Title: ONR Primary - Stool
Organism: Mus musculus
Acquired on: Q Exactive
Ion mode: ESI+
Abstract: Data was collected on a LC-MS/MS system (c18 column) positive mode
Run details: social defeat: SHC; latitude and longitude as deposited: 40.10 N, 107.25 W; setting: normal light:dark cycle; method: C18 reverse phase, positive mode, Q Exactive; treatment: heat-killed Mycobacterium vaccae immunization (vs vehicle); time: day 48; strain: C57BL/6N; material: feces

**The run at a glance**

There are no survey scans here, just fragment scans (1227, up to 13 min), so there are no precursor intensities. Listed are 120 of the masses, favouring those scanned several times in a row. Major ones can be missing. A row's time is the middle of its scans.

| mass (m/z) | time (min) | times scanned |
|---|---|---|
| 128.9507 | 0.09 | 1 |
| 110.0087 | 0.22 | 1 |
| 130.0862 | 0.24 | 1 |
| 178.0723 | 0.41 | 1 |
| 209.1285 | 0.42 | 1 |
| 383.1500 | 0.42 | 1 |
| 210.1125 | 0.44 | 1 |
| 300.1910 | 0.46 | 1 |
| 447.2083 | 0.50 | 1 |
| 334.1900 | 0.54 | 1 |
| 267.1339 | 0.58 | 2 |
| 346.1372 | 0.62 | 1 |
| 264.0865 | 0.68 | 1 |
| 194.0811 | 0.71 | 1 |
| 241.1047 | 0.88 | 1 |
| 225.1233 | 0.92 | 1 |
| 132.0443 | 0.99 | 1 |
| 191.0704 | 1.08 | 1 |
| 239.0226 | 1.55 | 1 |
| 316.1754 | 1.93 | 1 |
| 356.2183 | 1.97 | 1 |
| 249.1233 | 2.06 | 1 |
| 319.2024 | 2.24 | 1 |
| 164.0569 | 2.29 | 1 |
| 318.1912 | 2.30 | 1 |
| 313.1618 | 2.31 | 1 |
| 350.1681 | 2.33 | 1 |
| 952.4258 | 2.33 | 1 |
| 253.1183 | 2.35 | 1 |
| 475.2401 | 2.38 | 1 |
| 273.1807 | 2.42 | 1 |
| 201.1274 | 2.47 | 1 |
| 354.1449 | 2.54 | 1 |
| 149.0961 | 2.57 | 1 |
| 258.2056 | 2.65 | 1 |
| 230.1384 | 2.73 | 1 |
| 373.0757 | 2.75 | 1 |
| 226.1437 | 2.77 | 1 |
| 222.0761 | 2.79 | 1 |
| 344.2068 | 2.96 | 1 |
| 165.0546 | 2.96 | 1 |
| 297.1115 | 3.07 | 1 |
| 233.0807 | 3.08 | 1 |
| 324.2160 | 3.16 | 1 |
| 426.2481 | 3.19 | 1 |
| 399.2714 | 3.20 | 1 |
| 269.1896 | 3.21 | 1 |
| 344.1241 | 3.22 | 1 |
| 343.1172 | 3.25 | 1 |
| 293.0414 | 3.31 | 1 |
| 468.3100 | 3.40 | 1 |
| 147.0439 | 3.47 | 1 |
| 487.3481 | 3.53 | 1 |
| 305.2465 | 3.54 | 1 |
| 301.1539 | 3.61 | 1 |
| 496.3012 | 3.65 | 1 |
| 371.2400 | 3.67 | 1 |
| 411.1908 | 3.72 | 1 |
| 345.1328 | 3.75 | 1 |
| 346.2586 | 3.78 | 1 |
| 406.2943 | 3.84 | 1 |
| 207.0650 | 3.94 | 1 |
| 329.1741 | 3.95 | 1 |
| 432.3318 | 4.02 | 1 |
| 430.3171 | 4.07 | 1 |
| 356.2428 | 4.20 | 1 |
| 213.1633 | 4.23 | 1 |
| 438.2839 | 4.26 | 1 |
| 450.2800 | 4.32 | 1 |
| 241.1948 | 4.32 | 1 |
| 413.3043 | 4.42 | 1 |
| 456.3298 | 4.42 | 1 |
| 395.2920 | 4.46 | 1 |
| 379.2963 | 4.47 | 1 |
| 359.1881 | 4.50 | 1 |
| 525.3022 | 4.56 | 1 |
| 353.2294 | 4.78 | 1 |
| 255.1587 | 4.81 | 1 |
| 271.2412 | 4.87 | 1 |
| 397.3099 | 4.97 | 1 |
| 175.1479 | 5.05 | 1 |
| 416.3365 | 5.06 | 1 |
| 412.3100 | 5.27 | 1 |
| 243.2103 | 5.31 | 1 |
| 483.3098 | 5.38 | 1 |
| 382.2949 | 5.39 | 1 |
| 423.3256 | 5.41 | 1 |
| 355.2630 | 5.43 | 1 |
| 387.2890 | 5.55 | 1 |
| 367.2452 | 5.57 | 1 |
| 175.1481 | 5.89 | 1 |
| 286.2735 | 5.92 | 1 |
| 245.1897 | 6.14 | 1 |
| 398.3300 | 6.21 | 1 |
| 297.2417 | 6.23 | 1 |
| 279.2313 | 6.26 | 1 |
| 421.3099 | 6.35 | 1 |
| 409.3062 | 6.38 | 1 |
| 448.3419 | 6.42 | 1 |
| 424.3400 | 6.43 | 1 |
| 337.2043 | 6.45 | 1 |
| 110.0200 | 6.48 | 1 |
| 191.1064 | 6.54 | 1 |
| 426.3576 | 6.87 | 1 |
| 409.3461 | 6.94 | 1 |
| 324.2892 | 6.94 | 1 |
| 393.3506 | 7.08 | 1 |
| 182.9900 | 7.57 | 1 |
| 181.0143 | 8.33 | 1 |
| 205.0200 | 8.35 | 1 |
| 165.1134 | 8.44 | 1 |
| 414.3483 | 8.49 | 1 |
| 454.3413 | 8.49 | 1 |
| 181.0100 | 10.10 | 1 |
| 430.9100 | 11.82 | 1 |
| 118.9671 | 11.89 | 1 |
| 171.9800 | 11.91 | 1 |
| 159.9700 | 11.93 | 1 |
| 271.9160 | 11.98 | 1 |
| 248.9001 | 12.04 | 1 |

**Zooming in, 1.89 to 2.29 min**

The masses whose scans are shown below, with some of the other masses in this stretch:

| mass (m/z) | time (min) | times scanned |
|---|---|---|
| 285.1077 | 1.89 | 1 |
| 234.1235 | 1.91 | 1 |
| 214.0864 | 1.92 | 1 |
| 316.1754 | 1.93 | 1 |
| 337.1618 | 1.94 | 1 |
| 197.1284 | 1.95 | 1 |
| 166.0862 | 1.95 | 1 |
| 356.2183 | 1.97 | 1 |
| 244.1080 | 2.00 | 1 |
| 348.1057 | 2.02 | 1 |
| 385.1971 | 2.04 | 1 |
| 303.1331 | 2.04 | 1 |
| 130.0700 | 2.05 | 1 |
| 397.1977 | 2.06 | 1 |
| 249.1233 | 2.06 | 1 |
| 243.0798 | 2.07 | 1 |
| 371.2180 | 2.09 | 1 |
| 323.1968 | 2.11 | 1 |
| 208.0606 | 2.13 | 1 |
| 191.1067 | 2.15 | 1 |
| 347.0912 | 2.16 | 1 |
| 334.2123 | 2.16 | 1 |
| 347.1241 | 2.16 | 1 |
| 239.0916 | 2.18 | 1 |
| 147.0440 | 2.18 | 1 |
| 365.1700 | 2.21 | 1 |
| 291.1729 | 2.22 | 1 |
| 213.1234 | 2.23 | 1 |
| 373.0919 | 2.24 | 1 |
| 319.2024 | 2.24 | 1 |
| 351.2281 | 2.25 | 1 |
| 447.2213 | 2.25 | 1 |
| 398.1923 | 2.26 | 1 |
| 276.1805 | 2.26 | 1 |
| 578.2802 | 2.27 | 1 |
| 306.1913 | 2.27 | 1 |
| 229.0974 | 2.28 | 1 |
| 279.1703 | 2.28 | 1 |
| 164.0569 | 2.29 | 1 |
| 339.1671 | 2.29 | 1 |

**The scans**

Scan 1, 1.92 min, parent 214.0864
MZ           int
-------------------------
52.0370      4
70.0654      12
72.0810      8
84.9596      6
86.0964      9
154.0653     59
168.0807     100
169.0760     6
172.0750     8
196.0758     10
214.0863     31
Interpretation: C13H12NO2+; most likely C13H11NO2 as [M+H]+. No structure assigned.
Fragment ions: 154.0653: C11H8N+ | 168.0807: C12H10N+ | 172.0750: C11H10NO+ | 196.0758: C13H10NO+ | 214.0863: precursor

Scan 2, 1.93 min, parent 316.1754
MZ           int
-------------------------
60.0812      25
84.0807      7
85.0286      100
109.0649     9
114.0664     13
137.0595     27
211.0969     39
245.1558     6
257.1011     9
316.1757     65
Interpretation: Lipid: CAR 8:2;O2 (C15H25NO6, [M+H]+). The places of the oxygens and of any double bond are not determined.
Fragment ions: 60.0812: C3H10N+ | 84.0807: C5H10N+ | 85.0286: C4H5O2+ | 109.0649: C7H9O+ | 137.0595: C8H9O2+ | 211.0969: C11H15O4+ | 257.1011: C12H17O6+ | 316.1757: precursor

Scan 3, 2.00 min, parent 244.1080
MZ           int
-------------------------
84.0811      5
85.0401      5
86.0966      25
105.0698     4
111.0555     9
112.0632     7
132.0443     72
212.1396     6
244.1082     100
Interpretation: Tentative composition C13H14N3O2+.
Fragment ions: 84.0811: C5H10N+ | 85.0401: C3H5N2O+ | 105.0698: C8H9+ | 111.0555: C5H7N2O+ | 132.0443: C8H6NO+ | 244.1082: precursor

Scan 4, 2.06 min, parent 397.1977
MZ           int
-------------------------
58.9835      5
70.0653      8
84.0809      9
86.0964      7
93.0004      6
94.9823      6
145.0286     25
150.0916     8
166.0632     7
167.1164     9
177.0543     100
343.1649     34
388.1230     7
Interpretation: C19H29N2O7+; most likely C19H28N2O7 as [M+H]+. No structure assigned.
Fragment ions: 70.0653: C4H8N+ | 84.0809: C5H10N+ | 86.0964: C5H12N+ | 145.0286: C9H5O2+ | 150.0916: C9H12NO+ | 177.0543: C10H9O3+ | 343.1649: C19H23N2O4+

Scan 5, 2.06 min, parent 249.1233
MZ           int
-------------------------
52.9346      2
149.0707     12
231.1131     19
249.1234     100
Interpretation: C13H17N2O3+; most likely C13H16N2O3 as [M+H]+. No structure assigned.
Fragment ions: 149.0707: C8H9N2O+ | 231.1131: C13H15N2O2+ | 249.1234: precursor

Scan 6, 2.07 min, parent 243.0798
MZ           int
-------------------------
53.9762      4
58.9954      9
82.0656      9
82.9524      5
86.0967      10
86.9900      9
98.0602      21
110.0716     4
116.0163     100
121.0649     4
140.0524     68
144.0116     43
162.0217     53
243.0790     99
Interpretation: Tentative composition C10H15N2O3S+. Another ion of the same compound would help confirm this.
Fragment ions: 58.9954: C2H3S+ | 82.0656: C5H8N+ | 86.0967: C5H12N+ | 86.9900: C3H3OS+ | 98.0602: C5H8NO+ | 116.0163: C4H6NOS+ | 121.0649: C8H9O+ | 140.0524: C7H10NS+ | 144.0116: C5H6NO2S+ | 162.0217: C5H8NO3S+ | 243.0790: precursor

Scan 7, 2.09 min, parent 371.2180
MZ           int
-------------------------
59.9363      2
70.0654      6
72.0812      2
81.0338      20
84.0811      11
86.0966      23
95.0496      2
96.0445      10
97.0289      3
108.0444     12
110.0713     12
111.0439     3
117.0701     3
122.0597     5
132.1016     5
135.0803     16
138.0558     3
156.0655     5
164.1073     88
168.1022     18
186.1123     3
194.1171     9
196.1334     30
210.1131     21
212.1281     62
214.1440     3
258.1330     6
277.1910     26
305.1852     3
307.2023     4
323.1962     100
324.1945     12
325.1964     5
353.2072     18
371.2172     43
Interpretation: Tentative composition C18H31N2O6+.
Fragment ions: 70.0654: C4H8N+ | 81.0338: C5H5O+ | 84.0811: C5H10N+ | 86.0966: C5H12N+ | 96.0445: C5H6NO+ | 108.0444: C6H6NO+ | 122.0597: C7H8NO+ | 132.1016: C6H14NO2+ | 135.0803: C9H11O+ | 156.0655: C7H10NO3+ | 164.1073: C10H14NO+ | 168.1022: C9H14NO2+ | 194.1171: C11H16NO2+ | 196.1334: C11H18NO2+ | 210.1131: C11H16NO3+ | 212.1281: C11H18NO3+ | 258.1330: C12H20NO5+ | 277.1910: C16H25N2O2+ | 323.1962: C17H27N2O4+ | 353.2072: C18H29N2O5+ | 371.2172: precursor

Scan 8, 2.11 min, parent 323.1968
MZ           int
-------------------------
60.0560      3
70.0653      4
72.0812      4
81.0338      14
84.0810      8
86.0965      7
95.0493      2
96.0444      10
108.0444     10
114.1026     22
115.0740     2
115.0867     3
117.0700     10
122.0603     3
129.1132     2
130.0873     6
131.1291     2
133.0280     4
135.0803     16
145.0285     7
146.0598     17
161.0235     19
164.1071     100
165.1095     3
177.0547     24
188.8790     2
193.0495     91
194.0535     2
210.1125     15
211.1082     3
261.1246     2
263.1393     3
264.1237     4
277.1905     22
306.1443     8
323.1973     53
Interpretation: The ion is C17H27N2O4+.
Fragment ions: 70.0653: C4H8N+ | 72.0812: C4H10N+ | 81.0338: C5H5O+ | 84.0810: C5H10N+ | 86.0965: C5H12N+ | 96.0444: C5H6NO+ | 108.0444: C6H6NO+ | 117.0700: C9H9+ | 133.0280: C8H5O2+ | 135.0803: C9H11O+ | 145.0285: C9H5O2+ | 146.0598: C9H8NO+ | 161.0235: C9H5O3+ | 164.1071: C10H14NO+ | 177.0547: C10H9O3+ | 193.0495: C10H9O4+ | 210.1125: C11H16NO3+ | 277.1905: C16H25N2O2+ | 323.1973: precursor

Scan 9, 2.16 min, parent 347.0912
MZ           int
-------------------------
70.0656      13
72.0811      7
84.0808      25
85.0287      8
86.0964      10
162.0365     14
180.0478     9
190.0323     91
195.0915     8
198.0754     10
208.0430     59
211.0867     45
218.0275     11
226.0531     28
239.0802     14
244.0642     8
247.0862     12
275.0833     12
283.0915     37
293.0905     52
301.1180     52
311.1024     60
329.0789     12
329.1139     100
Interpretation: Tentative composition C13H19N2O7S+.
Fragment ions: 70.0656: C4H8N+ | 72.0811: C4H10N+ | 84.0808: C5H10N+ | 85.0287: C4H5O2+ | 86.0964: C5H12N+ | 162.0365: C9H8NS+ | 180.0478: C9H10NOS+ | 190.0323: C10H8NOS+ | 198.0754: C9H12NO4+ | 208.0430: C10H10NO2S+ | 218.0275: C11H8NO2S+ | 226.0531: C10H12NO3S+ | 244.0642: C10H14NO4S+ | 275.0833: C11H17NO5S+• | 283.0915: C12H15N2O6+ | 329.0789: C13H17N2O6S+

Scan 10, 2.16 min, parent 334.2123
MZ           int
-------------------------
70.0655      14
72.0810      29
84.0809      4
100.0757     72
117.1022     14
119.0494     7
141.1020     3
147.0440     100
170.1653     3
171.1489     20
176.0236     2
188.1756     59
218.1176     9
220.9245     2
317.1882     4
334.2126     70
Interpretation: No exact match. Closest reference: Dicoumaroyl Spermidine, O=C(C=Cc1ccc(O)cc1)NCCCCNCCCNC(=O)C=Cc1ccc(O)cc1 ([M+H]+ 438.2387), shifted by -104.0262 (-C7H4O). (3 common, 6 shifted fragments) Formula C18H27N3O3, [M+H]+. The formula is firmer than the structure.
Fragment ions: 72.0810: C4H10N+ | 100.0757: C5H10NO+ | 117.1022: C5H13N2O+ | 119.0494: C8H7O+ | 147.0440: C9H7O2+ | 170.1653: C9H20N3+ | 171.1489: C9H19N2O+ | 188.1756: C9H22N3O+ | 334.2126: precursor

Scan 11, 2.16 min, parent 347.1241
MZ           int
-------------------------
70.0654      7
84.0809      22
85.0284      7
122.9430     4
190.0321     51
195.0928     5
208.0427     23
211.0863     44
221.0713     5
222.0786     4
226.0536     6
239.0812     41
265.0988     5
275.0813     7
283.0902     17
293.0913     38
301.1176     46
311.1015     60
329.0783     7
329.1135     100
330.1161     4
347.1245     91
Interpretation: C17H19N2O6+; most likely C17H18N2O6 as [M+H]+. No structure assigned. Likely class: Harmala alkaloids.
Fragment ions: 70.0654: C4H8N+ | 84.0809: C5H10N+ | 85.0284: C4H5O2+ | 211.0863: C13H11N2O+ | 221.0713: C14H9N2O+ | 239.0812: C14H11N2O2+ | 275.0813: C17H11N2O2+ | 293.0913: C17H13N2O3+ | 301.1176: C16H17N2O4+ | 311.1015: C17H15N2O4+ | 329.1135: C17H17N2O5+ | 347.1245: precursor
Chance of each structure for C17H18N2O6 [M+H]+: O=C(O)c1cc2c([nH]c3ccccc32)c(C(O)CC(O)C(O)CO)n1 (in silico) (0.13) | O=C(O)C(O)CC(O)C(O)C(O)c1nccc2c1[nH]c1ccccc12 (in silico) (0.04) | not listed (0.83)

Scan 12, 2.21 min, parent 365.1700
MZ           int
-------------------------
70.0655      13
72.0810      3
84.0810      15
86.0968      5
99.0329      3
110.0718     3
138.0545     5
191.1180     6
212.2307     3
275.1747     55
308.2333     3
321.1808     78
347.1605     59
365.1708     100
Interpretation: The ion is C18H25N2O6+.
Fragment ions: 70.0655: C4H8N+ | 84.0810: C5H10N+ | 86.0968: C5H12N+ | 138.0545: C7H8NO2+ | 191.1180: C11H15N2O+ | 275.1747: C16H23N2O2+ | 321.1808: C17H25N2O4+ | 347.1605: C18H23N2O5+ | 365.1708: precursor

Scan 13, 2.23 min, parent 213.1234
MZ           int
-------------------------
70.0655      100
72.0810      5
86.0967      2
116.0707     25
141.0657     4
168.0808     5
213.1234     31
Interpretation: Tentatively Pro-Pro, O=C(O)C1CCCN1C(=O)C1CCCN1 or a related isomer (C10H16N2O3, [M+H]+). Likely class: Carboxylic acids and derivatives.
Fragment ions: 70.0655: C4H8N+ | 72.0810: C4H10N+ | 116.0707: C5H10NO2+ | 213.1234: precursor

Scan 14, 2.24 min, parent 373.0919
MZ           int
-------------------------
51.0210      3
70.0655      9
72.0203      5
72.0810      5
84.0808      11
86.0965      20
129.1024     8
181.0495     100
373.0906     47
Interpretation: Tentative formulas, best first: C17H19ClN2NaO4+ 0.09. By mass alone: 129.1024 C6H13N2O+, 86.0965 C5H12N+, 84.0808 C5H10N+, 70.0655 C4H8N+. Possible markers: 86.0965 (leucine or isoleucine immonium).

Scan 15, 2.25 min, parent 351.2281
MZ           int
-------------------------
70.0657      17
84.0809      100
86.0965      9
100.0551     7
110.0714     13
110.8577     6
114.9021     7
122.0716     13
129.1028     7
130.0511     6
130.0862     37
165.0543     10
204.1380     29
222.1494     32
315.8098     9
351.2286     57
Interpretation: Tentative formulas, best first: C19H31N2O4+ 0.40. By mass alone: 130.0862 C6H12NO2+, 129.1028 C6H13N2O+, 110.0714 C5H8N3+, 86.0965 C5H12N+, 84.0809 C5H10N+, 70.0657 C4H8N+. Possible markers: 84.0809 (lysine or pipecolate immonium), 70.0657 (proline immonium).

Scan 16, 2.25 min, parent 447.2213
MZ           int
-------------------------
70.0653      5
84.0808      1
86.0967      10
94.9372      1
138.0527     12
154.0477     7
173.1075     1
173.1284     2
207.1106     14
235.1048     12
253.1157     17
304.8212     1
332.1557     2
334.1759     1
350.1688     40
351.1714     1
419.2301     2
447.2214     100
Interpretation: Comes out with scan 13, and together they fit one molecule, C10H16N2O3, as [M+H]+ there and [2M+Na]+ here. That would make the ion C20H32N4NaO6+.
Fragment ions: 70.0653: C4H8N+ | 86.0967: C5H12N+ | 138.0527: C5H9NNaO2+ | 154.0477: C5H9NNaO3+ | 207.1106: C9H16N2NaO2+ | 253.1157: C10H18N2NaO4+ | 350.1688: C15H25N3NaO5+ | 447.2214: precursor

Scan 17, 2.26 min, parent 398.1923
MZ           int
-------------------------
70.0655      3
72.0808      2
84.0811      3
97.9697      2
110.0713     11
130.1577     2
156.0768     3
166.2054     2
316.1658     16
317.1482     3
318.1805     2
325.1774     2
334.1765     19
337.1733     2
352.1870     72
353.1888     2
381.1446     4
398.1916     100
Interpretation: Tentative composition C18H28N3O7+.
Fragment ions: 70.0655: C4H8N+ | 110.0713: C5H8N3+ | 156.0768: C6H10N3O2+ | 316.1658: C17H22N3O3+ | 334.1765: C17H24N3O4+ | 352.1870: C17H26N3O5+ | 398.1916: precursor

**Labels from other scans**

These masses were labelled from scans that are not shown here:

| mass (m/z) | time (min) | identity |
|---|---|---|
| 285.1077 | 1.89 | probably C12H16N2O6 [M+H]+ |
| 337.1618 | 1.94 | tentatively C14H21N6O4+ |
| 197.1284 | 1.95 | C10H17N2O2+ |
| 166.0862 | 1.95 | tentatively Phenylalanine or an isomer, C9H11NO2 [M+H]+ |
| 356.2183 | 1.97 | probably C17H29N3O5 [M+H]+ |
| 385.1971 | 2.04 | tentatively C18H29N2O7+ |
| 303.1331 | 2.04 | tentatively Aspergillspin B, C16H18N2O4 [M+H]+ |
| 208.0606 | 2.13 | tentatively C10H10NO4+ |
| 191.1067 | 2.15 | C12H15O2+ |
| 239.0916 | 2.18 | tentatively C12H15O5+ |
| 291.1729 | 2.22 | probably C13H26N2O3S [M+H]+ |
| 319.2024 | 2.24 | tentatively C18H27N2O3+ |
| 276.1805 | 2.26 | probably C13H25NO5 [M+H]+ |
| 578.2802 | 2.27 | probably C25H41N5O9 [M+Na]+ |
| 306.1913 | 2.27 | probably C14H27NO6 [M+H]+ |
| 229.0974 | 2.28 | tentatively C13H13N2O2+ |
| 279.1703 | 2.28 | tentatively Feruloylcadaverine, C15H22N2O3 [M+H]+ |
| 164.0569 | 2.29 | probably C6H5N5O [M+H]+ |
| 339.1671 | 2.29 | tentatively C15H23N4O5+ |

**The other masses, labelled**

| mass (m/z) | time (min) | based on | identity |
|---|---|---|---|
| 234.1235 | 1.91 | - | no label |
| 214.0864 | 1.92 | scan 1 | probably C13H11NO2 [M+H]+ |
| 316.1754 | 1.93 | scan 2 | CAR 8:2;O2, C15H25NO6 [M+H]+ |
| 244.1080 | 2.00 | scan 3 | tentatively C13H14N3O2+ |
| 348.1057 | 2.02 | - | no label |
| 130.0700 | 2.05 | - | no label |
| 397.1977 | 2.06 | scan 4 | probably C19H28N2O7 [M+H]+ |
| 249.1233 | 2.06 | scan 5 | probably C13H16N2O3 [M+H]+ |
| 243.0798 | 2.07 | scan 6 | tentatively C10H15N2O3S+ |
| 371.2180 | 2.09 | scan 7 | tentatively C18H31N2O6+ |
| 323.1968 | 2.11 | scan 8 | C17H27N2O4+ |
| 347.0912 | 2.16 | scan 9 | tentatively C13H19N2O7S+ |
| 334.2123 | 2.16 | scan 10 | probably C18H27N3O3 [M+H]+ |
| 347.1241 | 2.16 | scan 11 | probably C17H18N2O6 [M+H]+ |
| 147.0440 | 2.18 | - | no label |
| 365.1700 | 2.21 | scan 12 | C18H25N2O6+ |
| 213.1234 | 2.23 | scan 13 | tentatively Pro-Pro or an isomer, C10H16N2O3 [M+H]+ |
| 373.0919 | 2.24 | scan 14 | no label |
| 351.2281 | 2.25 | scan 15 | no label |
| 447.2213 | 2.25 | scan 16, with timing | probably [2M+Na]+ of the molecule that gives 213.1234 (tentatively Pro-Pro or an isomer) |
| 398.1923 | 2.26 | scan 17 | tentatively C18H28N3O7+ |

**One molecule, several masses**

- At 2.23 min, 2 masses probably come from one molecule, tentatively Pro-Pro or an isomer (C10H16N2O3): 213.1234 [M+H]+ and 447.2213 [2M+Na]+.